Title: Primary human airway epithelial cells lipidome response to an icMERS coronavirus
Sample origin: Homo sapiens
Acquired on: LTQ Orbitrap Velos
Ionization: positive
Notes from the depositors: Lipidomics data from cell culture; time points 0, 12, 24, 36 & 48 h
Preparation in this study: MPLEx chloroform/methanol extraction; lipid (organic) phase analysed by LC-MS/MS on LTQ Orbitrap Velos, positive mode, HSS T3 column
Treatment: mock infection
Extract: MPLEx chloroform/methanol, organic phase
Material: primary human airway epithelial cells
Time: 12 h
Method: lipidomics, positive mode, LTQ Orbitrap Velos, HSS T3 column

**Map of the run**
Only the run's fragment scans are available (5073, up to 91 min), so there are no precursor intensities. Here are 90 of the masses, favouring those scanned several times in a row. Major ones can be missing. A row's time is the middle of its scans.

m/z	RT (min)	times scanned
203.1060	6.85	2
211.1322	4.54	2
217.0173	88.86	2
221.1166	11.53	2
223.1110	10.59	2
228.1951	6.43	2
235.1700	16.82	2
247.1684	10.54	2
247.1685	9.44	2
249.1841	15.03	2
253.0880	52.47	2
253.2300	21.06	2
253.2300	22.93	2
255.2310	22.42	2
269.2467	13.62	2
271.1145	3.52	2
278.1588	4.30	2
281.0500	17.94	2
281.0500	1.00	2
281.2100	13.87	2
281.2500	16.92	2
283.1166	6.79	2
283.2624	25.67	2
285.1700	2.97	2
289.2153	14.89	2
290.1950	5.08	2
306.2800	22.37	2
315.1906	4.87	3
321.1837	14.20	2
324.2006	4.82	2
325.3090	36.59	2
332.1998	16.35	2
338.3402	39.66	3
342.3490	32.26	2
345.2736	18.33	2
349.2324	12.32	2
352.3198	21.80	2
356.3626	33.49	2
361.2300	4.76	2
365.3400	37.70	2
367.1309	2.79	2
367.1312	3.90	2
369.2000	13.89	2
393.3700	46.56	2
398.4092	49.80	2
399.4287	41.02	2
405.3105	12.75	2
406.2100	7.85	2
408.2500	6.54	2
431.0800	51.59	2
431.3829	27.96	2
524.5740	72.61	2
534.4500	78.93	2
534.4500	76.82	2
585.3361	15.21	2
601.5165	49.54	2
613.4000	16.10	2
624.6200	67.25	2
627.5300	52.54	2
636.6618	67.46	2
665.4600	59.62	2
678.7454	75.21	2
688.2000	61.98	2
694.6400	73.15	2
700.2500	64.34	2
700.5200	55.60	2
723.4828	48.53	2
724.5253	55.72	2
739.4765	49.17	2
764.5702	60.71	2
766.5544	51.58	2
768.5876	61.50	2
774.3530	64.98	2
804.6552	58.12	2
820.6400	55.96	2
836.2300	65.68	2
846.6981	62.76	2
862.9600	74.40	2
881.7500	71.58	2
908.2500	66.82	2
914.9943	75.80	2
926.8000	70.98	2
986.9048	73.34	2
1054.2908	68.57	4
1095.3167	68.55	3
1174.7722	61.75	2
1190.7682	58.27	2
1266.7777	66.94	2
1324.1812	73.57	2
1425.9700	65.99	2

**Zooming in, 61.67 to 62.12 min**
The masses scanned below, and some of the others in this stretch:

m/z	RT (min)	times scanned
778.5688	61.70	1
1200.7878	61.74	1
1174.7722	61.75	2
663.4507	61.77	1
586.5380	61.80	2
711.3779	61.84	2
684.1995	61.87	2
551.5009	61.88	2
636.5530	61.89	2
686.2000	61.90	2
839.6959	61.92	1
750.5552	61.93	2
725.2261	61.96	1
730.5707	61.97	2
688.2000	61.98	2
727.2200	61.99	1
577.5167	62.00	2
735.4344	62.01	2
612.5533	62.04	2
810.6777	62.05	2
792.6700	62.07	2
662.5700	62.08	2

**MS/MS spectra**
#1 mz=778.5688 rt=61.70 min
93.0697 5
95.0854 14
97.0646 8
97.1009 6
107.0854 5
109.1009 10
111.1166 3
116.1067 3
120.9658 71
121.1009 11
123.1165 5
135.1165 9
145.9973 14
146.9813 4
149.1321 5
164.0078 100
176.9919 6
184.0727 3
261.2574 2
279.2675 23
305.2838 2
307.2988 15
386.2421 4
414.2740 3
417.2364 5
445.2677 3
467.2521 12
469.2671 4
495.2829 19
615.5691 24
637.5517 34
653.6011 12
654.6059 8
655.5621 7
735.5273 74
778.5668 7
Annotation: C43H82NNaO7P+; most likely C43H82NO7P as [M+Na]+. No structure assigned. Class: Glycerophospholipids.
Peak formulas, by exact mass:
- 778.5668 C43H82NNaO7P+ precursor
- 735.5273 C41H77NaO7P+
- 655.5621 C41H76NaO4+
- 653.6011 C41H82O3P+
- 495.2829 C25H45NaO6P+
- 467.2521 C23H41NaO6P+
- 417.2364 C19H39NaO6P+
- 386.2421 C18H38NNaO4P+
- 307.2988 C21H39O+
- 279.2675 C19H35O+
- 176.9919 C3H7NaO5P+
- 164.0078 C2H8NNaO4P+
- 149.1321 C11H17+
- 146.9813 C2H5NaO4P+
- 145.9973 C2H6NNaO3P+
- 135.1165 C10H15+
- 123.1165 C9H15+
- 121.1009 C9H13+
- 109.1009 C8H13+
- 107.0854 C8H11+
- 97.1009 C7H13+
- 97.0646 C6H9O+
- 95.0854 C7H11+
- 93.0697 C7H9+

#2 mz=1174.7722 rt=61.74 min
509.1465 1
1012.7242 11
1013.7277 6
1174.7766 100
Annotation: Tentative composition C60H113NNaO19+.
Peak formulas, by exact mass:
- 1174.7766 C60H113NNaO19+ precursor
- 1012.7242 C54H103NNaO14+

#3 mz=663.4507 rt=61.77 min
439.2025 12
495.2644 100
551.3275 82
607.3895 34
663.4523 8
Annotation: Likely Tris(2,4-di-tert-butylphenyl)phosphate, CC(C)(C)c1ccc(OP(=O)(Oc2ccc(C(C)(C)C)cc2C(C)(C)C)Oc2ccc(C(C)(C)C)cc2C(C)(C)C)c(C(C)(C)C)c1 (C42H63O4P, [M+H]+).
Peak formulas, by exact mass:
- 663.4523 C42H64O4P+ precursor
- 607.3895 C38H56O4P+
- 551.3275 C34H48O4P+
- 495.2644 C30H40O4P+
- 439.2025 C26H32O4P+
Structure candidates for C42H63O4P [M+H]+, most likely first:
- Tris(2,4-di-tert-butylphenyl)phosphate, CC(C)(C)c1ccc(OP(=O)(Oc2ccc(C(C)(C)C)cc2C(C)(C)C)Oc2ccc(C(C)(C)C)cc2C(C)(C)C)c(C(C)(C)C)c1, p=0.80
- tris(3,5-ditert-butylphenyl) phosphate, CC(C)(C)c1cc(OP(=O)(Oc2cc(C(C)(C)C)cc(C(C)(C)C)c2)Oc2cc(C(C)(C)C)cc(C(C)(C)C)c2)cc(C(C)(C)C)c1, p=0.04
- something else, p=0.16

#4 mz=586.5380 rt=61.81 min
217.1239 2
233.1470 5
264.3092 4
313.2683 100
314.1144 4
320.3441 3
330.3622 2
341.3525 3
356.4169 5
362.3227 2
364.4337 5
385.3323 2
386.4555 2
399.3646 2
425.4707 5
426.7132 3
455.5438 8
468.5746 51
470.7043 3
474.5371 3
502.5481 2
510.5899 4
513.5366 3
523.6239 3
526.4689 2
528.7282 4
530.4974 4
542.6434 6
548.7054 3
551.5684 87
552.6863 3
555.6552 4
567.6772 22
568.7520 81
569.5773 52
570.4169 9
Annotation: Tentative composition C35H72NO5+. Much of the strong signal is not assigned to this ion.

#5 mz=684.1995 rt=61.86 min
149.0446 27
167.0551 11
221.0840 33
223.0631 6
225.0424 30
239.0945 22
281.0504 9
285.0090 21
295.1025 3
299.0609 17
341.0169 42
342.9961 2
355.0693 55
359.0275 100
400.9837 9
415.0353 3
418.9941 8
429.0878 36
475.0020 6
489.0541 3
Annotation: Likely siloxane background ion.

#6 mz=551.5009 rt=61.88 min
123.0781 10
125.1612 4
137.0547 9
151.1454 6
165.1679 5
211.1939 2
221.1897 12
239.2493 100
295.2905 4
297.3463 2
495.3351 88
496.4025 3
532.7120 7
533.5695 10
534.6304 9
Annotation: Ion formula C35H67O4+; adduct and structure open. This scan alone may not settle the call.

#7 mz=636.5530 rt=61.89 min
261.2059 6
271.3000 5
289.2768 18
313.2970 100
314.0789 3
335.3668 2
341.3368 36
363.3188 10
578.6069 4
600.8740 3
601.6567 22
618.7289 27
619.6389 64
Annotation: Tentative composition C39H74NO5+.

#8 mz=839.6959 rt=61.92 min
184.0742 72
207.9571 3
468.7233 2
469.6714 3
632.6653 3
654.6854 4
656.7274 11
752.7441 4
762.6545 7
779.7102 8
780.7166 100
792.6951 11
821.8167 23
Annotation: Level 3: SM 44:3;O2 | C49H95N2O6P | [M+H]+.

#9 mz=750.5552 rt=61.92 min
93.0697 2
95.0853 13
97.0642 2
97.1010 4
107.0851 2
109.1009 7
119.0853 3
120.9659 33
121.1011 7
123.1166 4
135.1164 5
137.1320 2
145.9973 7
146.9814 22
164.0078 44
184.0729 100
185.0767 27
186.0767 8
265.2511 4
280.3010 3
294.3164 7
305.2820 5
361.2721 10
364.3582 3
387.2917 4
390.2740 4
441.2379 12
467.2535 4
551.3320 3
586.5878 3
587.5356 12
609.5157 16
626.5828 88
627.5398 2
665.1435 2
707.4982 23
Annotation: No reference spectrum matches. Formula: undetermined. Small ions: 121.1011 C9H13+, 109.1009 C8H13+, 95.0853 C7H11+.

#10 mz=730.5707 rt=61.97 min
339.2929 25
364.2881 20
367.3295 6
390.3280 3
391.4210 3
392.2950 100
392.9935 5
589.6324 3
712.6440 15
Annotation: Tentative composition C41H81NO7P+. Class: Glycerophospholipids.
Peak formulas, by exact mass:
- 392.2950 C27H38NO+
- 339.2929 C24H37N+•

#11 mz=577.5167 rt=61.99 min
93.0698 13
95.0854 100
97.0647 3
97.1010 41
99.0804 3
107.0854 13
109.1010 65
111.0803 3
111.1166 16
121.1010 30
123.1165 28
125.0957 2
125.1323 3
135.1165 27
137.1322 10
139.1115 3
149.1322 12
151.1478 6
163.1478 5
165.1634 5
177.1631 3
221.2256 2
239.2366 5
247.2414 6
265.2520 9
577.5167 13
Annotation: Ion formula C37H69O4+; adduct and structure open. Class: Glycerolipids.
Peak formulas, by exact mass:
- 577.5167 C37H69O4+ precursor
- 265.2520 C18H33O+
- 247.2414 C18H31+
- 239.2366 C16H31O+
- 165.1634 C12H21+
- 163.1478 C12H19+
- 151.1478 C11H19+
- 149.1322 C11H17+
- 137.1322 C10H17+
- 135.1165 C10H15+
- 123.1165 C9H15+
- 121.1010 C9H13+
- 111.1166 C8H15+
- 109.1010 C8H13+
- 107.0854 C8H11+
- 97.1010 C7H13+
- 95.0854 C7H11+
- 93.0698 C7H9+

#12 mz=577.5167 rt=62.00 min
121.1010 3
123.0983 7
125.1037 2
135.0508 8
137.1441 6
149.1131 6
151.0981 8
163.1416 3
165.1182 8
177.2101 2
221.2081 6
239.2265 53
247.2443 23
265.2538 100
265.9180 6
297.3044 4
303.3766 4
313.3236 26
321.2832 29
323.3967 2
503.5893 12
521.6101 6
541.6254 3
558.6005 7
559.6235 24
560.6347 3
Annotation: Ion formula C37H69O4+; adduct and structure open. This scan alone may not settle the call.

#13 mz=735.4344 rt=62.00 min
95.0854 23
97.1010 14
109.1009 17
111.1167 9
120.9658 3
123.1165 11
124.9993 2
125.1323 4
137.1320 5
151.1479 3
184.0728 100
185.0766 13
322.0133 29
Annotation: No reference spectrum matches. Formula: undetermined. Small ions: 137.1320 C10H17+, 123.1165 C9H15+, 111.1167 C8H15+, 109.1009 C8H13+, 97.1010 C7H13+, 95.0854 C7H11+.

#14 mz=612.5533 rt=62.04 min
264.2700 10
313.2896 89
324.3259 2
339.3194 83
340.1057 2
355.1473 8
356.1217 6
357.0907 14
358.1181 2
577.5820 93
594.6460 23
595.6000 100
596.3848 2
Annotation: Tentative composition C37H74NO5+. Much of the strong signal is not assigned to this ion.

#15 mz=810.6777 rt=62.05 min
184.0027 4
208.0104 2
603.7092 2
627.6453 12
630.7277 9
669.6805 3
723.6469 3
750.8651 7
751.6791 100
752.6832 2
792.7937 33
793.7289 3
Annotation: Tentative composition C48H92NO8+. This ion alone may not settle the call.
Peak formulas, by exact mass:
- 751.6791 C47H91O6+
- 627.6453 C44H83O+

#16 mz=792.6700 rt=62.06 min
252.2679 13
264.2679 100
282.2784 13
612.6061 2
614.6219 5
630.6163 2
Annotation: Probably HexCer 42:2;O2, C48H91NO8, as [M+H-H2O]+.
Peak formulas, by exact mass:
- 614.6219 C42H80NO+
- 282.2784 C18H36NO+
- 264.2679 C18H34N+
- 252.2679 C17H34N+

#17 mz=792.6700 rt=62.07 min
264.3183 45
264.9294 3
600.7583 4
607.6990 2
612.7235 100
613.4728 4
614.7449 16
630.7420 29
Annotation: Ion formula C48H90NO7+; adduct and structure open. This scan alone may not settle the call. Much of the strong signal is not assigned to this ion.

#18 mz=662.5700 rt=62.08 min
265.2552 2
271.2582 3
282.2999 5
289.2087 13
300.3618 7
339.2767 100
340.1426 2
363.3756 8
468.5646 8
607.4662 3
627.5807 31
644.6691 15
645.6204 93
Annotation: Ion formula C41H76NO5+; adduct and structure open. This scan alone may not settle the call. Much of the strong signal is not assigned to this ion.

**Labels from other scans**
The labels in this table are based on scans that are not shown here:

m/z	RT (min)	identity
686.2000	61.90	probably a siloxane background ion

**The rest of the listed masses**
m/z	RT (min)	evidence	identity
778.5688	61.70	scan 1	probably C43H82NO7P [M+Na]+
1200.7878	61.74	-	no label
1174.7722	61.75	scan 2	tentatively C60H113NNaO19+
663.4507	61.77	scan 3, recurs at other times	likely Tris(2,4-di-tert-butylphenyl)phosphate, C42H63O4P [M+H]+, usually a lab contaminant (perhaps background, or a peak's tail)
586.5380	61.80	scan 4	tentatively C35H72NO5+ (the spectrum may be mixed)
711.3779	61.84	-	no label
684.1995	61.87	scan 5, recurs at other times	probably a siloxane background ion (perhaps background, or a peak's tail)
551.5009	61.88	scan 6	probably C35H67O4+
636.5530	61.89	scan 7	tentatively C39H74NO5+
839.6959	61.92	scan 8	SM 44:3;O2, C49H95N2O6P [M+H]+
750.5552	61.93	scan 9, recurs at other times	no label (perhaps background, or a peak's tail)
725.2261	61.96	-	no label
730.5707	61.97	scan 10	tentatively C41H81NO7P+
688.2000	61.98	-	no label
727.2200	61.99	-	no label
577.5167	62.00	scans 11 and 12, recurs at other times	C37H69O4+ (perhaps background, or a peak's tail)
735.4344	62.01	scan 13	no label
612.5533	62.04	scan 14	tentatively C37H74NO5+ (the spectrum may be mixed)
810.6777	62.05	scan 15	tentatively C48H92NO8+
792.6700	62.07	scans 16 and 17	likely HexCer 42:2;O2, C48H91NO8 [M+H-H2O]+
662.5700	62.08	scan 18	probably C41H76NO5+ (the spectrum may be mixed)